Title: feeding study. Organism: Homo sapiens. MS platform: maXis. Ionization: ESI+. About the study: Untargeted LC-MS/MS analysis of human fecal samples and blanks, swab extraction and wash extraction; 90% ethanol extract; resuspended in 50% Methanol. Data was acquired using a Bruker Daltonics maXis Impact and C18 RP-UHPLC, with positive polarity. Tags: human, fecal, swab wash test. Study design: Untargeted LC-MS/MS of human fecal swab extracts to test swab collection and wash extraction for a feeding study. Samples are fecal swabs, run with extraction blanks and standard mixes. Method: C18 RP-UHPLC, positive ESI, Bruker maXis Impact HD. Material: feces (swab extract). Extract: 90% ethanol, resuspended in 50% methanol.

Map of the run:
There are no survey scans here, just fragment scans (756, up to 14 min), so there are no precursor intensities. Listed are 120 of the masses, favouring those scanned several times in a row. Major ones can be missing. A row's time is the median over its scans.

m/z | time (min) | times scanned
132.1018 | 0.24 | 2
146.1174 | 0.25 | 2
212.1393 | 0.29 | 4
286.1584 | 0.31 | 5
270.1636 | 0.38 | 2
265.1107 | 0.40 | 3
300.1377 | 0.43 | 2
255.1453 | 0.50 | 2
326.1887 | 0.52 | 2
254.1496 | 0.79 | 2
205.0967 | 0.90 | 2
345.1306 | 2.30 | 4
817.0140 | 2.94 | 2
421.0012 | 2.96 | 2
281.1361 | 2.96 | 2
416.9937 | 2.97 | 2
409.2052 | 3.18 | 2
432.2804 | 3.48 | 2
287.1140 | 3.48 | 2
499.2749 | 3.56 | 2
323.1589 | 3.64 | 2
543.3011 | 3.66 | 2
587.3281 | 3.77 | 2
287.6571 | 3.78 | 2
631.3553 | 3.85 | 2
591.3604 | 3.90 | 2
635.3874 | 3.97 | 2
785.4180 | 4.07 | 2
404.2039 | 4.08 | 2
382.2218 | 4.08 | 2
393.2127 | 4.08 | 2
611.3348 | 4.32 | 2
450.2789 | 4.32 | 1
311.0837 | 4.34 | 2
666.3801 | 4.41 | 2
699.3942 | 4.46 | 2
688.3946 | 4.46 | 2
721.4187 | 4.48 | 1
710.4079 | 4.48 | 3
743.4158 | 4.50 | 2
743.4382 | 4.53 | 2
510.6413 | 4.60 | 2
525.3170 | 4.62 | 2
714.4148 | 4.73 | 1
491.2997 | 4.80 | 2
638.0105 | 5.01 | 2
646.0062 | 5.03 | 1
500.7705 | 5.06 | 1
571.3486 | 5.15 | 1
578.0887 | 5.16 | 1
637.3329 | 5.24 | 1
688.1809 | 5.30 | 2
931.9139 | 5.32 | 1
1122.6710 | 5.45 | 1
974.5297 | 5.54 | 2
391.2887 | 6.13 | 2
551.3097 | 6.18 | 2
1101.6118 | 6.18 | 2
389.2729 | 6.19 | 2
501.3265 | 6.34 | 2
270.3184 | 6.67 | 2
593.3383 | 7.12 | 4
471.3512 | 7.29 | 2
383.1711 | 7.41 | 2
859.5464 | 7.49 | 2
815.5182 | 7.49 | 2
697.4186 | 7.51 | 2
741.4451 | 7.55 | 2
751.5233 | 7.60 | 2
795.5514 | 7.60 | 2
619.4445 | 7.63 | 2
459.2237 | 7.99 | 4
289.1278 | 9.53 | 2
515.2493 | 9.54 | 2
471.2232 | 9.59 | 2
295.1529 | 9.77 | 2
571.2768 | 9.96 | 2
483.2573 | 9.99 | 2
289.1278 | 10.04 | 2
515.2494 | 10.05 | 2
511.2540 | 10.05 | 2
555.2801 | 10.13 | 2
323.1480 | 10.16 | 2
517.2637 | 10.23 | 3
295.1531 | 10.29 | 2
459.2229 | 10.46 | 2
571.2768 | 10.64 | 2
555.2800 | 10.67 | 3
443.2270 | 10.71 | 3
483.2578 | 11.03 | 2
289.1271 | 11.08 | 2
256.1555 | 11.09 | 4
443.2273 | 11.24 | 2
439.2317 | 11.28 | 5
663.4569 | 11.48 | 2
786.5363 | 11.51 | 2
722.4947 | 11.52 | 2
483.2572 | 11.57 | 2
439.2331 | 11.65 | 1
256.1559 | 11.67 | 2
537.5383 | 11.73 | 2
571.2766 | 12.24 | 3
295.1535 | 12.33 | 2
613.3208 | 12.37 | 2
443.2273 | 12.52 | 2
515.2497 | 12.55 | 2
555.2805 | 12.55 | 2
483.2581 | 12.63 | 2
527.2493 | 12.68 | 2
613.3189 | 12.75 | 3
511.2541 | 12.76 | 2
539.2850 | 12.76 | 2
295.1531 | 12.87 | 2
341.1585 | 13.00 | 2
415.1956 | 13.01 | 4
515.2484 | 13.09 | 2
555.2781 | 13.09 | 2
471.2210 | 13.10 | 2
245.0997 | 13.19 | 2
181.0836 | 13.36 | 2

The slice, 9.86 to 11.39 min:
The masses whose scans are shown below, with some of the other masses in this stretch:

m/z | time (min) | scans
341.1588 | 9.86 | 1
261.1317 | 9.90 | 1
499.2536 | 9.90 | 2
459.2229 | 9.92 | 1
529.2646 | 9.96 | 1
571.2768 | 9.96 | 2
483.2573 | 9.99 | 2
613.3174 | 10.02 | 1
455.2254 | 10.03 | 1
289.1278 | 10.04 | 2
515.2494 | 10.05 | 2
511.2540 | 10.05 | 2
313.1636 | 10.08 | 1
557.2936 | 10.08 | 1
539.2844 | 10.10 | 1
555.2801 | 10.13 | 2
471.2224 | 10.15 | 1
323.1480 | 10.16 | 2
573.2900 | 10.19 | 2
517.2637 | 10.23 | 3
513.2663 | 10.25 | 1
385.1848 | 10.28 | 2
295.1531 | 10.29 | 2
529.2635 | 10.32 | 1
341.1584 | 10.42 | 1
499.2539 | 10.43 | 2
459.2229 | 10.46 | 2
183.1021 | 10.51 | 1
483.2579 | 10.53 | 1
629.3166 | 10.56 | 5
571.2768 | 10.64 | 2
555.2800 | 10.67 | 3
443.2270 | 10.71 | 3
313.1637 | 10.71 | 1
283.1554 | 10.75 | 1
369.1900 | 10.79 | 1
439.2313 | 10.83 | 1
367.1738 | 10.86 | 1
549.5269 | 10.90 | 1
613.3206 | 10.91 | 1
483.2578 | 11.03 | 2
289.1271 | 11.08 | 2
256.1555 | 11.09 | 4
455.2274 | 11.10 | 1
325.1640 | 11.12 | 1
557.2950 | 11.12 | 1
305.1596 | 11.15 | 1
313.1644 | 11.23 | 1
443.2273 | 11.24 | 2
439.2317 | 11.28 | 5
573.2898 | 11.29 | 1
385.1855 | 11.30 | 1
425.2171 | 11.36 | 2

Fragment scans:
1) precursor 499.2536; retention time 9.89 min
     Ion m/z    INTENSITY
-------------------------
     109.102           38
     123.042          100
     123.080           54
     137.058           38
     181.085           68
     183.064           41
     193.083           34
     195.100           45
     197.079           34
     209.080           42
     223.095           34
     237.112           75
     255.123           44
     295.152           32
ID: Low-mass fragments fit 109.102 C8H13+. No formula scored well. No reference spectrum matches.

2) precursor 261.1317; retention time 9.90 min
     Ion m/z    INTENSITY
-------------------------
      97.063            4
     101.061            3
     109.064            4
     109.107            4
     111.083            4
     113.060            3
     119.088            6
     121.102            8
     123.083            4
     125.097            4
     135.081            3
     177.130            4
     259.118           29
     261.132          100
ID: Low-mass fragments fit 121.102 C9H13+. No formula scored well. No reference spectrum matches.

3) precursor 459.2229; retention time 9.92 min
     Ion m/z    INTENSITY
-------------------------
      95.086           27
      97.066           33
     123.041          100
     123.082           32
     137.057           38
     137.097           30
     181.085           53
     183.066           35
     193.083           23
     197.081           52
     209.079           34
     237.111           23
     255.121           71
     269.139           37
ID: Low-mass fragments fit 137.097 C9H13O+, 123.082 C8H11O+, 95.086 C7H11+. Formula candidates: C23H31N4O6+, score 0.09. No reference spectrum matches.

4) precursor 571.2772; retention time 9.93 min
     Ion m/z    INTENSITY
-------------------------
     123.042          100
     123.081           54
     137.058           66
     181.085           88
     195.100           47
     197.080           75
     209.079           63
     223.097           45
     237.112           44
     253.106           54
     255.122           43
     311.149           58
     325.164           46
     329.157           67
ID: No formula scored well. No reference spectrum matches.

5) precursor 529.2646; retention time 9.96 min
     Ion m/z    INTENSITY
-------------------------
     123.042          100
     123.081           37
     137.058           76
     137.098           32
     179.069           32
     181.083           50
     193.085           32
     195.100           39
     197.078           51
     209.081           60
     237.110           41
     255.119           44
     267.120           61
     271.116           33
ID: Low-mass fragments fit 137.098 C9H13O+. No formula scored well. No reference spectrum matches.

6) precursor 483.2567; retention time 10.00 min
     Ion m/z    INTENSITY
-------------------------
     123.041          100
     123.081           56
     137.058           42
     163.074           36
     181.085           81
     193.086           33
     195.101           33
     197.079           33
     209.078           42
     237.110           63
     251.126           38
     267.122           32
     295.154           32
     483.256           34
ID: Formula candidates: C23H40NaO9+, score 0.14. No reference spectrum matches.

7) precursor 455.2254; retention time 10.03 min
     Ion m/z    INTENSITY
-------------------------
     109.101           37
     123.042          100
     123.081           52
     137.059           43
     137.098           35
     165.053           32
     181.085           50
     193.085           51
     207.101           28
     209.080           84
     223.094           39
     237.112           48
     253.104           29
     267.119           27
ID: C21H36NaO9+; most likely C21H36O9 as [M+Na]+. No structure assigned. A better scan would help confirm this. (p = 0.84)

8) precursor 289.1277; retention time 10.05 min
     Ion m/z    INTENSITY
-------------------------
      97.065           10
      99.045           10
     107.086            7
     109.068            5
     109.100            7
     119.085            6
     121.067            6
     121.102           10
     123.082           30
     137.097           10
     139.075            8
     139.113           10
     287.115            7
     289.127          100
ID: Formula candidates: C13H21O7+, score 0.87. Top candidate: [M+H]+ of C13H20O7. Assuming C13H21O7+: assigned ions: 137.097 C9H13O+, 123.082 C8H11O+, 99.045 C5H7O2+, 97.065 C6H9O+. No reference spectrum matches.

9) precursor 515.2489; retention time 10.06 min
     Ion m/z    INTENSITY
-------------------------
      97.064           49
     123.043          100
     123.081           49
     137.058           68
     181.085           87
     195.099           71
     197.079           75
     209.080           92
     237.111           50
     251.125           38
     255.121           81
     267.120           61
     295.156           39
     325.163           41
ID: Formula candidates: C25H39O11+, score 0.36. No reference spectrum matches.

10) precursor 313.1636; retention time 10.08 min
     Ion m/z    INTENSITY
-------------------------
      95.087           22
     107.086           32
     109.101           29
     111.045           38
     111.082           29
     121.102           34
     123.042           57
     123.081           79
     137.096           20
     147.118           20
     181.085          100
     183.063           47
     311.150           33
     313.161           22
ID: Tentative composition C14H26NaO6+. Another ion of the same compound would help confirm this. (p = 0.52)

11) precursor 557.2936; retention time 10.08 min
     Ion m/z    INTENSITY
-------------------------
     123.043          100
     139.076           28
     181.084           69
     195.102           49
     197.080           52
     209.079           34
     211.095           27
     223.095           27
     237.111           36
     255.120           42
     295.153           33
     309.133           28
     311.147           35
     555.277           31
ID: Formula candidates: C28H45O11+, score 0.17. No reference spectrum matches.

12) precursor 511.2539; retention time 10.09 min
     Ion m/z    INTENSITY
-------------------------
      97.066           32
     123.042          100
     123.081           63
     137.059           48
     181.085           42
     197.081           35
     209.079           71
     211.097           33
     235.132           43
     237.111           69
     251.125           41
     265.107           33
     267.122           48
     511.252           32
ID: No formula scored well. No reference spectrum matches.

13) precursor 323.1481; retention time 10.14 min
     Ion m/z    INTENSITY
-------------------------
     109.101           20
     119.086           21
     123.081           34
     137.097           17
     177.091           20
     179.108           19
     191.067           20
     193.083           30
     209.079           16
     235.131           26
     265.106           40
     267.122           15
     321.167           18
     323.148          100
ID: Mass differences fit C6H10O4 to 177.091. Tentative composition C15H24NaO6+. The call may need more than this one scan. (p = 0.61)

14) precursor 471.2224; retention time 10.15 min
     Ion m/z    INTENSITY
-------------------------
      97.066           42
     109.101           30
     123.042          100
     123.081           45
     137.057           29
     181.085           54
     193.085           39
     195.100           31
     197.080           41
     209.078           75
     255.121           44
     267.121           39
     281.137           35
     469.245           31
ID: Low-mass fragments fit 109.101 C8H13+. No formula scored well. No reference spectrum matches.

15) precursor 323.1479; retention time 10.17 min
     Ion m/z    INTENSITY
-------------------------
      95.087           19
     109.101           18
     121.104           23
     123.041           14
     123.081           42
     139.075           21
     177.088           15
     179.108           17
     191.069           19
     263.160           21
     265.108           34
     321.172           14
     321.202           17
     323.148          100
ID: Mass differences fit C6H10O4 to 177.088. Tentative composition C15H24NaO6+. The call may need more than this one scan. (p = 0.67)

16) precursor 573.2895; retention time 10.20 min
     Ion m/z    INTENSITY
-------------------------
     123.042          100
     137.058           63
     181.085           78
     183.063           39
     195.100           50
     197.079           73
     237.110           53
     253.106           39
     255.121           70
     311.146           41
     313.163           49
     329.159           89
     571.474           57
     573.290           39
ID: Formula candidates: C26H46NaO12+, score 0.10. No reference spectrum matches.

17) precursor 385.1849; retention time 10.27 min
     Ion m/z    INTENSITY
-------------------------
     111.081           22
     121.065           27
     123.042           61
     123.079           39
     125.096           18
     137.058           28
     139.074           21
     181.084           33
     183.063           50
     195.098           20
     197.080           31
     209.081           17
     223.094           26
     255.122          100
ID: No formula scored well. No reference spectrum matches.

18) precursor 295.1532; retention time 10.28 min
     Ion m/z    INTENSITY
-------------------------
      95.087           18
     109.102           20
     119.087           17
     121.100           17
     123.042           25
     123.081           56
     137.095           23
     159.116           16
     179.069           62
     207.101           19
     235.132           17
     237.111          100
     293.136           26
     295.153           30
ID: Mass differences fit C2H4O2 to 235.132. Tentative composition C16H23O5+. The call may need more than this one scan. (p = 0.64)

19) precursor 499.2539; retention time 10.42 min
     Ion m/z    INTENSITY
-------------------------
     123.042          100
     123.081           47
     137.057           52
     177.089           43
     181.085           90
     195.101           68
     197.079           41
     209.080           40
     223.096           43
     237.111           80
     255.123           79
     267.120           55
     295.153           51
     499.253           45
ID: No formula scored well. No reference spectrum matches.

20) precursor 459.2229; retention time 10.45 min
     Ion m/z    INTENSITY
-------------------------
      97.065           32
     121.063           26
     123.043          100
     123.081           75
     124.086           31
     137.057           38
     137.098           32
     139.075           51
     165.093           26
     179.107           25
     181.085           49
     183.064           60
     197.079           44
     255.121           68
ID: Tentative composition C20H36NaO10+. Another ion of the same compound would help confirm this. (p = 0.67)

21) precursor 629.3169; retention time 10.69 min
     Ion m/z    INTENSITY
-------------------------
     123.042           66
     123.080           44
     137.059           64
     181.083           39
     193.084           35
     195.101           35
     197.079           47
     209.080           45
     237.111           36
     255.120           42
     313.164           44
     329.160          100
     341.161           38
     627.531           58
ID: No formula scored well. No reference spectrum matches.

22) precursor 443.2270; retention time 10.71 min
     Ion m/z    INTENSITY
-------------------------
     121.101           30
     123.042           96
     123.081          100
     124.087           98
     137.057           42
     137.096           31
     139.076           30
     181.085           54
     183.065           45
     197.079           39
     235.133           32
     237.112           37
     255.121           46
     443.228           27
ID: Tentative composition C20H36NaO9+. A better scan would help confirm this. (p = 0.70)

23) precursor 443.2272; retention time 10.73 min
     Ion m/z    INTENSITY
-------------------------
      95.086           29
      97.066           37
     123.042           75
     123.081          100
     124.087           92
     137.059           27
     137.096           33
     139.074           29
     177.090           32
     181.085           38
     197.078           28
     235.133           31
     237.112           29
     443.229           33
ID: Tentative composition C20H36NaO9+. A better scan would help confirm this. (p = 0.67)

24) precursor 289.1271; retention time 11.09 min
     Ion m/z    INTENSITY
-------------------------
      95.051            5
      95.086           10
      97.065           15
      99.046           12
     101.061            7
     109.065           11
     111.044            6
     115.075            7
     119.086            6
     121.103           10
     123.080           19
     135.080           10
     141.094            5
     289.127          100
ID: Mass differences fit C6H12O6 to 109.065. Low-mass fragments fit 119.086 C9H11+, 101.061 C5H9O2+, 95.086 C7H11+. No formula scored well. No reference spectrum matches.

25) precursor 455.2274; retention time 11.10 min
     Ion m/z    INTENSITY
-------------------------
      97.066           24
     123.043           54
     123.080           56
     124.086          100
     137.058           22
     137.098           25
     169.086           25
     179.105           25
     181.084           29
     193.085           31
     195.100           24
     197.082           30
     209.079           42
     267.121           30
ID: Tentative composition C21H36NaO9+. The call may need more than this one scan. (p = 0.54)

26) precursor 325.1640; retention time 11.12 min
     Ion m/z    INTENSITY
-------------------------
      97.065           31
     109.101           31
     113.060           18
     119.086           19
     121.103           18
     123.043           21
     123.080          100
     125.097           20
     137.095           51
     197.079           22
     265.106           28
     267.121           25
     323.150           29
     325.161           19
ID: Tentative composition C15H26NaO6+. The call may need more than this one scan. (p = 0.55)

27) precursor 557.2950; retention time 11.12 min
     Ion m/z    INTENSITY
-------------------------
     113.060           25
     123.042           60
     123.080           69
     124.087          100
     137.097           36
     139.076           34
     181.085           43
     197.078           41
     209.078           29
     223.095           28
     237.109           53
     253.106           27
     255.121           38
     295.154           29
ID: Formula candidates: C26H46NaO11+, score 0.09. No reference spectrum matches.

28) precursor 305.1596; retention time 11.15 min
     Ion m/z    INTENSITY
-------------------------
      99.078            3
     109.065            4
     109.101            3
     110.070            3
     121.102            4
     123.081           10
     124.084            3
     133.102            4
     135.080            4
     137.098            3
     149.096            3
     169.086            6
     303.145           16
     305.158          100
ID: Low-mass fragments fit 121.102 C9H13+. No formula scored well. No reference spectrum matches.

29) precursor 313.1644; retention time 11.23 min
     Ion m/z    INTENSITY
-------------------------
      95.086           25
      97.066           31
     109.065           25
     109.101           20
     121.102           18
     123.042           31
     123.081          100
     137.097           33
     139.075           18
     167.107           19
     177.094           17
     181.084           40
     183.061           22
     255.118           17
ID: Mass differences fit C6H10O4 to 167.107. Low-mass fragments fit 121.102 C9H13+, 109.101 C8H13+, 95.086 C7H11+. No formula scored well. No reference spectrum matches.

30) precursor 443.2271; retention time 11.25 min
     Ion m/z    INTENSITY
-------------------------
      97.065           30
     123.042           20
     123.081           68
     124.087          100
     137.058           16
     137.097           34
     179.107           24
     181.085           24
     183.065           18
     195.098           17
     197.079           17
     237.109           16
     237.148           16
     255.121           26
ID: No formula scored well. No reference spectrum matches.

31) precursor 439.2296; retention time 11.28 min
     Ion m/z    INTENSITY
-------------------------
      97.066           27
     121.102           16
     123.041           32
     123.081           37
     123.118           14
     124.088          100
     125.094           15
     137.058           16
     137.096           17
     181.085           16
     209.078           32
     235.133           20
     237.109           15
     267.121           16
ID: Low-mass fragments fit 123.118 C9H15+, 121.102 C9H13+. Formula candidates: C21H36NaO8+, score 0.10. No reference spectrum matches.

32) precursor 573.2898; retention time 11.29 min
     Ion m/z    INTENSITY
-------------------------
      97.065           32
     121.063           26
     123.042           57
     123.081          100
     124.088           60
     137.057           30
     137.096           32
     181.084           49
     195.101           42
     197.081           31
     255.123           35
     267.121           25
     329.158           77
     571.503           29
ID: Formula candidates: C26H46NaO12+, score 0.09. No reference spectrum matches.

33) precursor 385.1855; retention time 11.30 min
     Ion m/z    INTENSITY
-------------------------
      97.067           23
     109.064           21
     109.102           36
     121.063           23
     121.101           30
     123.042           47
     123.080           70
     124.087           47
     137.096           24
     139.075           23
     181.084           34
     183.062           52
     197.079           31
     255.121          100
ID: Low-mass fragments fit 109.102 C8H13+. No formula scored well. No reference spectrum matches.

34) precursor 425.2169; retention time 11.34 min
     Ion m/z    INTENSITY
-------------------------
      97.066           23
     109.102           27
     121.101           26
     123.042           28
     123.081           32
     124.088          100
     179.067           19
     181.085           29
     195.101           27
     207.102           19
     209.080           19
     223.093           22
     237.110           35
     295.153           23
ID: Low-mass fragments fit 109.102 C8H13+. No formula scored well. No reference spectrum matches.

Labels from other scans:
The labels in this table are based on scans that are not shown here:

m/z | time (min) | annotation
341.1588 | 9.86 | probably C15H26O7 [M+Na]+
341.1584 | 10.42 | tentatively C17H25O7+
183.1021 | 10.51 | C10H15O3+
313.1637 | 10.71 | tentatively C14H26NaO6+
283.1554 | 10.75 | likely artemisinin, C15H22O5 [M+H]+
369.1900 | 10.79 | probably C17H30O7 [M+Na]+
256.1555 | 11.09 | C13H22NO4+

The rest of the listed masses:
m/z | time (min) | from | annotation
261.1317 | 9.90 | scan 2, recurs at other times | unknown (perhaps background, or a peak's tail)
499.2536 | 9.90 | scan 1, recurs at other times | unknown (perhaps background, or a peak's tail)
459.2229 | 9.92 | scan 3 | unknown
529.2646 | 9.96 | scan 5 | unknown
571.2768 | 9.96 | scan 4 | unknown
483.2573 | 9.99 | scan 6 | unknown
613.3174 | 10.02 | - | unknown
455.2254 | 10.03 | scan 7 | probably C21H36O9 [M+Na]+
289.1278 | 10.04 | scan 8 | unknown
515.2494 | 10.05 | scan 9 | unknown
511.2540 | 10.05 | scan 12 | unknown
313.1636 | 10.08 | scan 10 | tentatively C14H26NaO6+
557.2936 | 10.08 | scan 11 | unknown
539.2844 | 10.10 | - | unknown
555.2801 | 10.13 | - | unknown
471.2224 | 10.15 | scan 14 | unknown
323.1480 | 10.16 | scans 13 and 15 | tentatively C15H24NaO6+
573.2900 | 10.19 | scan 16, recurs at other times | unknown (perhaps background, or a peak's tail)
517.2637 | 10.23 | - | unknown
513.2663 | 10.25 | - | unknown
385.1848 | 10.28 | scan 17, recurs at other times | unknown (perhaps background, or a peak's tail)
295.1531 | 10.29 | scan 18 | tentatively C16H23O5+
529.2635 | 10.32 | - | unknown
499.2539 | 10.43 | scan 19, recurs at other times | unknown (perhaps background, or a peak's tail)
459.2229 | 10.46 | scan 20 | tentatively C20H36NaO10+
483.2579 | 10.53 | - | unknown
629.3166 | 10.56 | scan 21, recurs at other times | unknown (perhaps background, or a peak's tail)
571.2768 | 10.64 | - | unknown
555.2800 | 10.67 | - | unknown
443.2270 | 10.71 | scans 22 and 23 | tentatively C20H36NaO9+
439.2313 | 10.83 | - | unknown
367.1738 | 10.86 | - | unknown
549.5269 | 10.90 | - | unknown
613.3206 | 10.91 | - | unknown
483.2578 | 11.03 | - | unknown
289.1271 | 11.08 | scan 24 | unknown
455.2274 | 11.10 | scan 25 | tentatively C21H36NaO9+
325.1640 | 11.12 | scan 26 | tentatively C15H26NaO6+
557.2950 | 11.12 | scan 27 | unknown
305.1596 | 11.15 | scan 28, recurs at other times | unknown (perhaps background, or a peak's tail)
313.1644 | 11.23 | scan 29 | unknown
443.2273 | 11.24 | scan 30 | unknown
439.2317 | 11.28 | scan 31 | unknown
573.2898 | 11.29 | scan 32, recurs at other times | unknown (perhaps background, or a peak's tail)
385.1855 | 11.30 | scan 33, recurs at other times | unknown (perhaps background, or a peak's tail)
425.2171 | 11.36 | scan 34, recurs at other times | unknown (perhaps background, or a peak's tail)